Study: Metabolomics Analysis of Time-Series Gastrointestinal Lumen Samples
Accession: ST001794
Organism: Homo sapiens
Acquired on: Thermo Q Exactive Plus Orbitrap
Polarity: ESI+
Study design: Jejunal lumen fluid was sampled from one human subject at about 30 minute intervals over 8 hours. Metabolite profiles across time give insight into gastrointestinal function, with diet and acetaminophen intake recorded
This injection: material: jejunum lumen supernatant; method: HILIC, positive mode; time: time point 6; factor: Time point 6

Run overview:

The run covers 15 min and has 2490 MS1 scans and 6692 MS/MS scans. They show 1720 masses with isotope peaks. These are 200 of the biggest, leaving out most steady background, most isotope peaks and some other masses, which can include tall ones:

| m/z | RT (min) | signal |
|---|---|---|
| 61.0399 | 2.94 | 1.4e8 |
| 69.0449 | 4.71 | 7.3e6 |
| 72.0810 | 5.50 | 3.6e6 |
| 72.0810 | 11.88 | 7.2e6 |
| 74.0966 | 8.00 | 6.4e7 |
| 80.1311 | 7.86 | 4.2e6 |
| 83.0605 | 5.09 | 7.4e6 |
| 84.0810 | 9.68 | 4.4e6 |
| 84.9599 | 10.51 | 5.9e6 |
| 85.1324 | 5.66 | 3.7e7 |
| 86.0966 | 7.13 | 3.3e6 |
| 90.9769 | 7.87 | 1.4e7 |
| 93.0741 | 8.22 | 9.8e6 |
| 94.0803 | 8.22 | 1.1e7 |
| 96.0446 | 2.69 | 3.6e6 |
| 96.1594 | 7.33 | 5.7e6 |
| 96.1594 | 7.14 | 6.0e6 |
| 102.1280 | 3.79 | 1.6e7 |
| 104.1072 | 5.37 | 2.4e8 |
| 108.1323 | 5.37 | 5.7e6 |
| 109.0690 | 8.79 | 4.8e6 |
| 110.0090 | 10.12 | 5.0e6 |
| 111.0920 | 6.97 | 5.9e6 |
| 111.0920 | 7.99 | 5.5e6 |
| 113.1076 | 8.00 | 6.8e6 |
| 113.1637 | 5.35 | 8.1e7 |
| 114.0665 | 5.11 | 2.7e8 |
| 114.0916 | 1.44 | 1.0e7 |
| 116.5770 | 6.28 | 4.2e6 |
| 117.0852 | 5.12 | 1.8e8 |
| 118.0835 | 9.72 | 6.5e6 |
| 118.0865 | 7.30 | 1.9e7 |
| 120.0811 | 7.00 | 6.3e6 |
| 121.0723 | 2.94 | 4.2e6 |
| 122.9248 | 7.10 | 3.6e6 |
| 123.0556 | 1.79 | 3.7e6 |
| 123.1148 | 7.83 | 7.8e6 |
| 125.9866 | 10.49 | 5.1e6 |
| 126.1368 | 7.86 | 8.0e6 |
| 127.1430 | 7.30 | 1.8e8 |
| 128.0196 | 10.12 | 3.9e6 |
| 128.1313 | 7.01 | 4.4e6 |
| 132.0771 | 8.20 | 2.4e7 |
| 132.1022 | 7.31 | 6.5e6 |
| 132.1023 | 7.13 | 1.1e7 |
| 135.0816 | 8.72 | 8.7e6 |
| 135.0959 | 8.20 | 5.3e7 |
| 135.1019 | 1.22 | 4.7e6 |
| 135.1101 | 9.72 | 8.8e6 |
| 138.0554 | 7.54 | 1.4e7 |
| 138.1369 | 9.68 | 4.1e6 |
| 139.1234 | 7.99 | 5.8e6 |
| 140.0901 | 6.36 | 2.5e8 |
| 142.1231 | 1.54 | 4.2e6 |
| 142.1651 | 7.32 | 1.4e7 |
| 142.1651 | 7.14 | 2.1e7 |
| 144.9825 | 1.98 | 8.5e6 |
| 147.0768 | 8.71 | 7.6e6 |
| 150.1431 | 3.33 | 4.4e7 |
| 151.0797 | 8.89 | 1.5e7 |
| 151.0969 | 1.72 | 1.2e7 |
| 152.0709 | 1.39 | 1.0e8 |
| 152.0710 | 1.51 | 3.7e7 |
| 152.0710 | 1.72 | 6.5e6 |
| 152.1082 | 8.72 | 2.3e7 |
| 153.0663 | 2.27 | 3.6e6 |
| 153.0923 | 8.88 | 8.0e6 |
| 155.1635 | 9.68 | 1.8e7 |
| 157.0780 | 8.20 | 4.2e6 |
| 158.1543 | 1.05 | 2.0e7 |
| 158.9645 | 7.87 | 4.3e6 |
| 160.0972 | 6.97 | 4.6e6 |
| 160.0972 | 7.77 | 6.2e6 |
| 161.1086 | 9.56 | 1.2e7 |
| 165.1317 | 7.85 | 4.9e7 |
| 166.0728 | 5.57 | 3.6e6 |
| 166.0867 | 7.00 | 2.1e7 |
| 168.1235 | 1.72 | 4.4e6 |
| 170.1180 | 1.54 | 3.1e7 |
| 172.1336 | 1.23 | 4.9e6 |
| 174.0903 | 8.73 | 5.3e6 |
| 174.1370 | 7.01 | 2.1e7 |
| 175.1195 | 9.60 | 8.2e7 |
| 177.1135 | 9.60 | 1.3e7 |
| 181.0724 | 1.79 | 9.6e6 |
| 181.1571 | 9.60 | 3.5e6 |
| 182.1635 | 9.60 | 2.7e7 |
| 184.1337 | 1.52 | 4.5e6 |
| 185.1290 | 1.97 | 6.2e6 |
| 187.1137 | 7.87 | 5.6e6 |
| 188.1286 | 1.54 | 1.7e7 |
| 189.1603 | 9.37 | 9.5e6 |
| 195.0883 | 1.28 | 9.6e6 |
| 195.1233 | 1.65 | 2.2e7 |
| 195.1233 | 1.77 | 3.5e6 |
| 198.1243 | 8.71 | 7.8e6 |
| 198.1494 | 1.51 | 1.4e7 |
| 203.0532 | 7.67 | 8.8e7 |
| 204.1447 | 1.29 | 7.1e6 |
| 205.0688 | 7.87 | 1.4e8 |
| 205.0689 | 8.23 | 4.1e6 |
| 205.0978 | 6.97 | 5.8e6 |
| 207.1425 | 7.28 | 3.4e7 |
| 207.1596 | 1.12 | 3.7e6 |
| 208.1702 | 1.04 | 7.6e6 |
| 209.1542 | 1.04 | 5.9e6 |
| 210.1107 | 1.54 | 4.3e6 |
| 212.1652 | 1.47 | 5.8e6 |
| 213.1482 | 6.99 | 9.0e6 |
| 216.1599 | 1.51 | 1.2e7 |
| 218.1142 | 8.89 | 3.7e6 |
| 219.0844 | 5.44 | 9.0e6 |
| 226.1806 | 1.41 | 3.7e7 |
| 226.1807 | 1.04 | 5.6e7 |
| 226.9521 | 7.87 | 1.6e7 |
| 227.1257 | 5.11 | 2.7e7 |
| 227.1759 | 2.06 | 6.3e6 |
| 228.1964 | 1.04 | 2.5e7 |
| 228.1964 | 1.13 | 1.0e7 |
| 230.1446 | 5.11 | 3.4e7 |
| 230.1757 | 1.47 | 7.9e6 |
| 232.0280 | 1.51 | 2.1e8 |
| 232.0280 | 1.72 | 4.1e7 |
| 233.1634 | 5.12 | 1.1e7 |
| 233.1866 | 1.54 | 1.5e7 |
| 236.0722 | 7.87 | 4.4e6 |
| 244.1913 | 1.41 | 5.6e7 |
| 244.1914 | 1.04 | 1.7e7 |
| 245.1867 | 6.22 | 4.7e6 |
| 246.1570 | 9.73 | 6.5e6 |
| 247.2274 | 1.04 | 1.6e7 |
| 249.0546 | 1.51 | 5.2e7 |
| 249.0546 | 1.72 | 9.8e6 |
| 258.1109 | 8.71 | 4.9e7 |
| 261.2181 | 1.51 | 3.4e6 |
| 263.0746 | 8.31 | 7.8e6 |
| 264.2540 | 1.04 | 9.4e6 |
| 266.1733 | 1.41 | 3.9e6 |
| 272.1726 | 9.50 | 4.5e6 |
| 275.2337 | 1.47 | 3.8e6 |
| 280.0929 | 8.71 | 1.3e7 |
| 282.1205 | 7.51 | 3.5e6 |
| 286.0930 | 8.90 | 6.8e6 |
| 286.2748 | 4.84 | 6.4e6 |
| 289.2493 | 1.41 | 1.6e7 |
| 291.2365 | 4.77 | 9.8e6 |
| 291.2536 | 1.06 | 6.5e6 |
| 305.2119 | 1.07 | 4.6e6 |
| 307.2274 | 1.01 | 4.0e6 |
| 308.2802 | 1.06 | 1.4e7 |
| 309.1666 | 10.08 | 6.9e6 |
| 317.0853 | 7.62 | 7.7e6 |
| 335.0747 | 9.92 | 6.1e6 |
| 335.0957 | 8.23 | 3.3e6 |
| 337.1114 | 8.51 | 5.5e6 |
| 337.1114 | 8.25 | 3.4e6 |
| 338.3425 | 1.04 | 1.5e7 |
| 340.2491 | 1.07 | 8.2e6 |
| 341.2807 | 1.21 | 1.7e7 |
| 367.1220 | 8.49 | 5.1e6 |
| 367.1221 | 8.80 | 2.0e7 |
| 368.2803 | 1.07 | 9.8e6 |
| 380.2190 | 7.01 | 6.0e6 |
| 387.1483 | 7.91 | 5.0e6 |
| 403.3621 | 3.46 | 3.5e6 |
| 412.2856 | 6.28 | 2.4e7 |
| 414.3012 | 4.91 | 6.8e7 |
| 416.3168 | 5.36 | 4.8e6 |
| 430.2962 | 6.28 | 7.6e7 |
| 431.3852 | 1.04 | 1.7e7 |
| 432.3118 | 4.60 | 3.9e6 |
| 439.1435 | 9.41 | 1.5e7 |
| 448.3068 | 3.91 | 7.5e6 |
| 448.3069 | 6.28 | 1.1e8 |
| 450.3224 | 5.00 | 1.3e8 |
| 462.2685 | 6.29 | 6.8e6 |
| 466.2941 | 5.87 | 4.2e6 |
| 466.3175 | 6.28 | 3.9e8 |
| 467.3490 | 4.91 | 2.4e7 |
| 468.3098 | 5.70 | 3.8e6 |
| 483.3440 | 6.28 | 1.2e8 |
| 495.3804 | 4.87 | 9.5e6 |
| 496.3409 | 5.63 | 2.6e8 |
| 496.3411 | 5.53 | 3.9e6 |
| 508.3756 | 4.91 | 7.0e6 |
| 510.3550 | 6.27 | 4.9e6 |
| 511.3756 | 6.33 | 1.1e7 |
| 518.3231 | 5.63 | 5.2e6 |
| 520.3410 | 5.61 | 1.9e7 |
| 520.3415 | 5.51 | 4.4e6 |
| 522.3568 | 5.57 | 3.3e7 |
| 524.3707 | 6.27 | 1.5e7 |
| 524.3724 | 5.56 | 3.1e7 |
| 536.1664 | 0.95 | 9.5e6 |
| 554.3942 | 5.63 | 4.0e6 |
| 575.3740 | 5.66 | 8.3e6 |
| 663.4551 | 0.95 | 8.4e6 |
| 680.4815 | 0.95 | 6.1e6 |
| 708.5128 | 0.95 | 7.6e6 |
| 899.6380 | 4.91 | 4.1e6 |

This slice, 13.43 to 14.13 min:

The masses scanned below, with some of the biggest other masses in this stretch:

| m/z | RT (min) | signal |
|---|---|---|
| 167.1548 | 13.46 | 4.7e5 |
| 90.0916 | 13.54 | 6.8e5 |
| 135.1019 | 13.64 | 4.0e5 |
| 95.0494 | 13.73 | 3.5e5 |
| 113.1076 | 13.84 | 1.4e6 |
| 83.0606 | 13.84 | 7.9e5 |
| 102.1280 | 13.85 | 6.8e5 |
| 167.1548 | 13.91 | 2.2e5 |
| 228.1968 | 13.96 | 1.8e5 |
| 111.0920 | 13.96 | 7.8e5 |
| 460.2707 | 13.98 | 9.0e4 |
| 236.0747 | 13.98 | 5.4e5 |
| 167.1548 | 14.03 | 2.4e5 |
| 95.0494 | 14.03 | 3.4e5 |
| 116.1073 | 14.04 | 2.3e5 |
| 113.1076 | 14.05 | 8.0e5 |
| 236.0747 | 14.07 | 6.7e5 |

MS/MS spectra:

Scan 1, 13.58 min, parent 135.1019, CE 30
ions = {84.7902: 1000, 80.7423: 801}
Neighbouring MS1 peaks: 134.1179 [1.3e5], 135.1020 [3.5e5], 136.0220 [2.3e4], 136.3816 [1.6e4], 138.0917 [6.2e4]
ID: The ion is C6H15O3+. A better scan would help confirm this. Some main peaks are unassigned, so the spectrum may be mixed.

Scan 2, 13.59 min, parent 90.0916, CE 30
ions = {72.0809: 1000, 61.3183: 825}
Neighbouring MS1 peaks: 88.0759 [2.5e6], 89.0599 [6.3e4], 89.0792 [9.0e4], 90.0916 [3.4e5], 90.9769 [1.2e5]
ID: Likely formula C4H11NO ([M+H]+, ion C4H12NO+). A better scan would help confirm this.
Annotated peaks: m/z 72.0809 C4H10N+ (loss of H2O)
Chance of each structure for C4H11NO [M+H]+: Dimethylethanolamine, CN(C)CCO 0.32 | N-methylpropan-1-amine oxide, CCC[NH+](C)[O-] 0.14 | N-methyl-N-propan-2-ylhydroxylamine, CC(C)N(C)O 0.06 | other 0.48

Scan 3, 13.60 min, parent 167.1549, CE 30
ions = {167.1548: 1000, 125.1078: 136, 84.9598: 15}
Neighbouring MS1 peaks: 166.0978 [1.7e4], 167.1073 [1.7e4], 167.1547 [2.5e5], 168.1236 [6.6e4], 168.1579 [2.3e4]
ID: The ion is C10H19N2+.
Annotated peaks: m/z 125.1078 C7H13N2+ (loss of C3H6) | m/z 167.1548 C10H19N2+ precursor

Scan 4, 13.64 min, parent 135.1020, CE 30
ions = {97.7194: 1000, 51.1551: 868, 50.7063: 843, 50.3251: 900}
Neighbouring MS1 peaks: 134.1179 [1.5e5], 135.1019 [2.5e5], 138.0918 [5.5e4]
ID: Best ion formula, uncertain: C6H15O3+. A better scan would help confirm this. Some main peaks are unassigned, so the spectrum may be mixed.

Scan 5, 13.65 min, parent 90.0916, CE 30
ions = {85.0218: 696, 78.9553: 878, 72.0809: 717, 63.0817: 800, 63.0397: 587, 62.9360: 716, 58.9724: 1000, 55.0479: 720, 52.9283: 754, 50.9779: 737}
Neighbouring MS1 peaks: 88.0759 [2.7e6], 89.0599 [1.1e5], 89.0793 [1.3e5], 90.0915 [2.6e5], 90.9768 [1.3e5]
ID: Likely formula C4H11NO ([M+H]+, ion C4H12NO+). Some main peaks are unassigned, so the spectrum may be mixed.

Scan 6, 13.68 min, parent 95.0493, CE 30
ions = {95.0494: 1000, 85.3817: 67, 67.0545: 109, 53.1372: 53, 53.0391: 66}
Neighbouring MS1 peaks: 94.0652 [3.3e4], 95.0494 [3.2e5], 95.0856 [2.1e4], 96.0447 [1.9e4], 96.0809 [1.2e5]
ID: Likely formula C6H6O ([M+H]+, ion C6H7O+).
Annotated peaks: m/z 53.0391 C4H5+ (loss of C2H2O) | m/z 67.0545 C5H7+ (loss of CO) | m/z 95.0494 C6H7O+ precursor
Chance of each structure for C6H6O [M+H]+: Phenol, Oc1ccccc1 0.41 | bicyclo[2.2.0]hex-5-en-2-one, O=C1CC2C=CC12 0.04 | other 0.55

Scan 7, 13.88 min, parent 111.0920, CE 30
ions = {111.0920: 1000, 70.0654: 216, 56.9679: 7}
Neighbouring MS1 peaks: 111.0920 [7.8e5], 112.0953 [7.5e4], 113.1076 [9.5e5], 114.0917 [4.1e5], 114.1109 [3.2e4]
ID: The ion is C6H11N2+.
Annotated peaks: m/z 70.0654 C4H8N+ (loss of C2H3N) | m/z 111.0920 C6H11N2+ precursor

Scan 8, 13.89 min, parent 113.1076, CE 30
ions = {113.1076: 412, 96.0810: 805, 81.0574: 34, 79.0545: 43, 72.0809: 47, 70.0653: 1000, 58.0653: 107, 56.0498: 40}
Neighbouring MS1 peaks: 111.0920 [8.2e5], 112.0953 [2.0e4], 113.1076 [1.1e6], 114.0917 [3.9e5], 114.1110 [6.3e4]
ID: Likely formula C6H12N2 ([M+H]+, ion C6H13N2+).
Annotated peaks: m/z 56.0498 C3H6N+ (loss of C3H7N) | m/z 58.0653 C3H8N+ (loss of C3H5N) | m/z 70.0653 C4H8N+ (loss of C2H5N) | m/z 72.0809 C4H10N+ (loss of C2H3N) | m/z 96.0810 C6H10N+ (loss of NH3) | m/z 113.1076 C6H13N2+ precursor

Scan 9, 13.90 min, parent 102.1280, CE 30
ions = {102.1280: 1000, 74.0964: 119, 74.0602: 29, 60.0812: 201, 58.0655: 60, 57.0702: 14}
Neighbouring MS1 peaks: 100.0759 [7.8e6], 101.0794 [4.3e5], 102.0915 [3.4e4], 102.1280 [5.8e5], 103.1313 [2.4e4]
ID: The ion is C6H16N+. Likely class: Organonitrogen compounds.
Annotated peaks: m/z 57.0702 C4H9+ (loss of C2H7N) | m/z 58.0655 C3H8N+ (loss of C3H8) | m/z 60.0812 C3H10N+ (loss of C3H6) | m/z 74.0964 C4H12N+ (loss of C2H4) | m/z 102.1280 C6H16N+ precursor

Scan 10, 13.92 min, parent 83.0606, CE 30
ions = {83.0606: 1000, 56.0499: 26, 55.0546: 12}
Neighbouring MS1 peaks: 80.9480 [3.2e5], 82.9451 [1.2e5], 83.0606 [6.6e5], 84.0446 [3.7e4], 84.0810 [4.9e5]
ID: Likely formula C4H6N2 ([M+H]+, ion C4H7N2+).
Annotated peaks: m/z 56.0499 C3H6N+ (loss of HCN) | m/z 83.0606 C4H7N2+ precursor
Chance of each structure for C4H6N2 [M+H]+: Fomepizole, Cc1cn[nH]c1 0.35 | 4-methylimidazole, Cc1cnc[nH]1 0.05 | N-methylpyrazole, Cn1cccn1 0.04 | 5-methyl-1H-pyrazole, Cc1ccn[nH]1 0.03 | 1-Methylimidazole, Cn1ccnc1 0.03 | other 0.50

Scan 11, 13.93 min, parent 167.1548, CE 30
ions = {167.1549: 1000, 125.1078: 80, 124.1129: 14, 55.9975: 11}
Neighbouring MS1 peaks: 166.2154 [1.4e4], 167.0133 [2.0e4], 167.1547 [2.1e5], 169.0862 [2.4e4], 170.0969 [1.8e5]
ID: The ion is C10H19N2+.
Annotated peaks: m/z 124.1129 C8H14N+ (loss of C2H5N) | m/z 125.1078 C7H13N2+ (loss of C3H6) | m/z 167.1549 C10H19N2+ precursor

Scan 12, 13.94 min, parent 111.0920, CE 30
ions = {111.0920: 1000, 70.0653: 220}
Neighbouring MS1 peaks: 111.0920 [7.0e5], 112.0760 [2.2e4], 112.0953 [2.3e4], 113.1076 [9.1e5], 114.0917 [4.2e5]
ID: The ion is C6H11N2+.
Annotated peaks: m/z 70.0653 C4H8N+ (loss of C2H3N) | m/z 111.0920 C6H11N2+ precursor

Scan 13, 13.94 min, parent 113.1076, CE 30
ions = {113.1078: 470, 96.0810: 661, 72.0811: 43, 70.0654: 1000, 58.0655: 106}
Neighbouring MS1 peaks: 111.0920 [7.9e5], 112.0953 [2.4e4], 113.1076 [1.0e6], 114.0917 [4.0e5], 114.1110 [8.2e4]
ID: Likely formula C6H12N2 ([M+H]+, ion C6H13N2+).
Annotated peaks: m/z 58.0655 C3H8N+ (loss of C3H5N) | m/z 70.0654 C4H8N+ (loss of C2H5N) | m/z 72.0811 C4H10N+ (loss of C2H3N) | m/z 96.0810 C6H10N+ (loss of NH3) | m/z 113.1078 C6H13N2+ precursor

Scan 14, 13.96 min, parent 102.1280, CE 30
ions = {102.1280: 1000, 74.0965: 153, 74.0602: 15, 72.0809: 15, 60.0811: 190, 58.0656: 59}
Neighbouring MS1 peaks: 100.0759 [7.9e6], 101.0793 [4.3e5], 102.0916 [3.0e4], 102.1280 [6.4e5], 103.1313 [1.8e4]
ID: The ion is C6H16N+. Likely class: Organonitrogen compounds.
Annotated peaks: m/z 58.0656 C3H8N+ (loss of C3H8) | m/z 60.0811 C3H10N+ (loss of C3H6) | m/z 72.0809 C4H10N+ (loss of C2H6) | m/z 74.0965 C4H12N+ (loss of C2H4) | m/z 102.1280 C6H16N+ precursor

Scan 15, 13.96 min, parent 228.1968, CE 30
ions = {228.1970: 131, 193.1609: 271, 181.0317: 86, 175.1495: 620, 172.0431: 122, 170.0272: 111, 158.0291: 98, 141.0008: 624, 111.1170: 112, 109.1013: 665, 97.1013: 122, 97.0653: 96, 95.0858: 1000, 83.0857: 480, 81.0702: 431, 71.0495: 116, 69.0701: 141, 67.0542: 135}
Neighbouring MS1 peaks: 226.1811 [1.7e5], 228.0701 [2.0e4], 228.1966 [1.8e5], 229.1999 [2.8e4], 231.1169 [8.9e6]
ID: The ion is C13H26NO2+.
Annotated peaks: m/z 67.0542 C5H7+ | m/z 69.0701 C5H9+ | m/z 71.0495 C4H7O+ | m/z 81.0702 C6H9+ | m/z 83.0857 C6H11+ | m/z 95.0858 C7H11+ | m/z 97.0653 C6H9O+ | m/z 97.1013 C7H13+ | m/z 109.1013 C8H13+ | m/z 111.1170 C8H15+ | m/z 175.1495 C13H19+ (loss of 2 H2O + NH3) | m/z 228.1970 C13H26NO2+ precursor

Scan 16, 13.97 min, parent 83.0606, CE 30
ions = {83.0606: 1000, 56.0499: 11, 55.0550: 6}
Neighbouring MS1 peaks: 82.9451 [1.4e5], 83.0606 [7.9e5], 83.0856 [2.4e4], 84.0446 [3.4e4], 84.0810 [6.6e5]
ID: Likely formula C4H6N2 ([M+H]+, ion C4H7N2+).
Annotated peaks: m/z 56.0499 C3H6N+ (loss of HCN) | m/z 83.0606 C4H7N2+ precursor
Chance of each structure for C4H6N2 [M+H]+: Fomepizole, Cc1cn[nH]c1 0.35 | 4-methylimidazole, Cc1cnc[nH]1 0.05 | N-methylpyrazole, Cn1cccn1 0.04 | 5-methyl-1H-pyrazole, Cc1ccn[nH]1 0.03 | 1-Methylimidazole, Cn1ccnc1 0.03 | other 0.50

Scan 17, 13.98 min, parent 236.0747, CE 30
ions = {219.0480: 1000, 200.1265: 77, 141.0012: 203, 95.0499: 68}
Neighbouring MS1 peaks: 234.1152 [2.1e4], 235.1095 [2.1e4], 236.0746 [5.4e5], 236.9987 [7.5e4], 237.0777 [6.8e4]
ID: Diphenylsulfone, O=S(=O)(c1ccccc1)c1ccccc1; C12H10O2S, [M+NH4]+. No standard was run. Likely class: Benzene and substituted derivatives.
Annotated peaks: m/z 95.0499 C6H7O+ | m/z 141.0012 C6H5O2S+ (*S(=O)(=O)c1ccccc1) | m/z 219.0480 C12H11O2S+ (loss of NH3)
Chance of each structure for C12H10O2S [M+NH4]+: Diphenylsulfone, O=S(=O)(c1ccccc1)c1ccccc1 0.95 | other 0.05

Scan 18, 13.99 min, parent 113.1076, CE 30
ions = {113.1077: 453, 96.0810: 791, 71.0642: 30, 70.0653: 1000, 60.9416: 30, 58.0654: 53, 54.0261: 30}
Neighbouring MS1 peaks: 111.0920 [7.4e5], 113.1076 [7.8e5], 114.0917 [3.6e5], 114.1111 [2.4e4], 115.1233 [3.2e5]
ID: The ion is C6H13N2+.
Annotated peaks: m/z 58.0654 C3H8N+ (loss of C3H5N) | m/z 70.0653 C4H8N+ (loss of C2H5N) | m/z 96.0810 C6H10N+ (loss of NH3) | m/z 113.1077 C6H13N2+ precursor

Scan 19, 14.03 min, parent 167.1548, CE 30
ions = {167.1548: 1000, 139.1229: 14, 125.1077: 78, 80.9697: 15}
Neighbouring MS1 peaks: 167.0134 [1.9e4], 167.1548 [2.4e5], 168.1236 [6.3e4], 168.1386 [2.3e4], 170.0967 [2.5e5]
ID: The ion is C10H19N2+.
Annotated peaks: m/z 125.1077 C7H13N2+ (loss of C3H6) | m/z 139.1229 C8H15N2+ (loss of C2H4) | m/z 167.1548 C10H19N2+ precursor

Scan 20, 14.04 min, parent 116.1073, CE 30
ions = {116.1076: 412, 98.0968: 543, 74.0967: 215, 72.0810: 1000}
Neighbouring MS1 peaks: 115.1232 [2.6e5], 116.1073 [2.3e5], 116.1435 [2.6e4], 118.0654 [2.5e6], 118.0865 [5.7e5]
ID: The ion is C6H14NO+.
Annotated peaks: m/z 72.0810 C4H10N+ (loss of C2H4O) | m/z 74.0967 C4H12N+ (loss of C2H2O) | m/z 98.0968 C6H12N+ (loss of H2O) | m/z 116.1076 C6H14NO+ precursor

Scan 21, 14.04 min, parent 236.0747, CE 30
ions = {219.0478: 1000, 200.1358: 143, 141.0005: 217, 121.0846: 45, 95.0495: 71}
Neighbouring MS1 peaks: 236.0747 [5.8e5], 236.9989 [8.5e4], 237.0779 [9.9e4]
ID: Diphenylsulfone, O=S(=O)(c1ccccc1)c1ccccc1; C12H10O2S, [M+NH4]+. No standard was run. Likely class: Benzene and substituted derivatives.
Annotated peaks: m/z 95.0495 C6H7O+ | m/z 141.0005 C6H5O2S+ (*S(=O)(=O)c1ccccc1) | m/z 219.0478 C12H11O2S+ (loss of NH3)
Chance of each structure for C12H10O2S [M+NH4]+: Diphenylsulfone, O=S(=O)(c1ccccc1)c1ccccc1 0.95 | other 0.05

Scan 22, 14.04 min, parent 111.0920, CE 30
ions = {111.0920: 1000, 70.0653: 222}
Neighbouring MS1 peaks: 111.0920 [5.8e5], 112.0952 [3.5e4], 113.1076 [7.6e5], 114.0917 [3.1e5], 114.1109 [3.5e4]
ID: The ion is C6H11N2+.
Annotated peaks: m/z 70.0653 C4H8N+ (loss of C2H3N) | m/z 111.0920 C6H11N2+ precursor

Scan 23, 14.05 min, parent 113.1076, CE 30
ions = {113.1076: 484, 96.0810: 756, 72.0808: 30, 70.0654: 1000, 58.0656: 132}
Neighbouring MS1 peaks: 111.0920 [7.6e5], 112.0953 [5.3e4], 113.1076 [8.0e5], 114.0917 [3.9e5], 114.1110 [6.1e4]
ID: Likely formula C6H12N2 ([M+H]+, ion C6H13N2+).
Annotated peaks: m/z 58.0656 C3H8N+ (loss of C3H5N) | m/z 70.0654 C4H8N+ (loss of C2H5N) | m/z 96.0810 C6H10N+ (loss of NH3) | m/z 113.1076 C6H13N2+ precursor

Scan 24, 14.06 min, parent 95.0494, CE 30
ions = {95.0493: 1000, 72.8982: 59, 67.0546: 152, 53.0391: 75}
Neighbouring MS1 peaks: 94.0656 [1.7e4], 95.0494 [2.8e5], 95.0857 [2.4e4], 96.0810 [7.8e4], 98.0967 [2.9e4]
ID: The ion is C6H7O+.
Annotated peaks: m/z 53.0391 C4H5+ (loss of C2H2O) | m/z 67.0546 C5H7+ (loss of CO) | m/z 95.0493 C6H7O+ precursor
Chance of each structure for C6H6O [M+H]+: bicyclo[3.1.0]hex-1(5)-en-6-one, O=c1c2c1CCC2 0.05 | 3-methylpenta-1,2,4-trien-1-one, C=CC(C)=C=C=O 0.05 | other 0.90

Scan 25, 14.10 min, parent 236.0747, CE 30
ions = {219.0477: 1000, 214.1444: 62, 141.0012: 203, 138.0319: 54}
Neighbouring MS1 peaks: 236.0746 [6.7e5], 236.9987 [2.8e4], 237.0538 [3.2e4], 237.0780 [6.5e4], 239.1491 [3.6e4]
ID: The ion is C12H14NO2S+.
Annotated peaks: m/z 141.0012 C6H5O2S+ (loss of C6H9N) | m/z 219.0477 C12H11O2S+ (loss of NH3)

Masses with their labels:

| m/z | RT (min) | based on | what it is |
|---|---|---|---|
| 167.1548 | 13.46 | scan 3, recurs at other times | C10H19N2+ (perhaps background, or a peak's tail) |
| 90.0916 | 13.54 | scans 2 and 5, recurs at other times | probably C4H11NO [M+H]+ (perhaps background, or a peak's tail) |
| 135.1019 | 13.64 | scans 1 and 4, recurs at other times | probably C6H15O3+ (the spectrum may be mixed) (perhaps background, or a peak's tail) |
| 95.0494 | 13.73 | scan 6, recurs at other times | probably C6H6O [M+H]+ (perhaps background, or a peak's tail) |
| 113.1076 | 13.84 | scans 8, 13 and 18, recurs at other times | probably C6H12N2 [M+H]+ (perhaps background, or a peak's tail) |
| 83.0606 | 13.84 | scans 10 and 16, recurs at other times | probably C4H6N2 [M+H]+ (perhaps background, or a peak's tail) |
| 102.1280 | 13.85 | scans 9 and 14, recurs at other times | C6H16N+ (perhaps background, or a peak's tail) |
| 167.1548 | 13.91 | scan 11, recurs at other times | C10H19N2+ (perhaps background, or a peak's tail) |
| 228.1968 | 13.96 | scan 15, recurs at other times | C13H26NO2+ (perhaps background, or a peak's tail) |
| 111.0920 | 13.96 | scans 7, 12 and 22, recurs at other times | C6H11N2+ (perhaps background, or a peak's tail) |
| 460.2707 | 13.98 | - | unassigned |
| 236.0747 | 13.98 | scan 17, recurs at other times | Diphenylsulfone, C12H10O2S [M+NH4]+, usually a lab contaminant (perhaps background, or a peak's tail) |
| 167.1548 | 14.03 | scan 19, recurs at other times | C10H19N2+ (perhaps background, or a peak's tail) |
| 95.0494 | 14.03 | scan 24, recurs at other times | C6H7O+ (perhaps background, or a peak's tail) |
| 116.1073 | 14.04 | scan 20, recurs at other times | C6H14NO+ (perhaps background, or a peak's tail) |
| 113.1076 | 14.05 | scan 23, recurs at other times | probably C6H12N2 [M+H]+ (perhaps background, or a peak's tail) |
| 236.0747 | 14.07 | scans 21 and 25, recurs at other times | Diphenylsulfone, C12H10O2S [M+NH4]+, usually a lab contaminant (perhaps background, or a peak's tail) |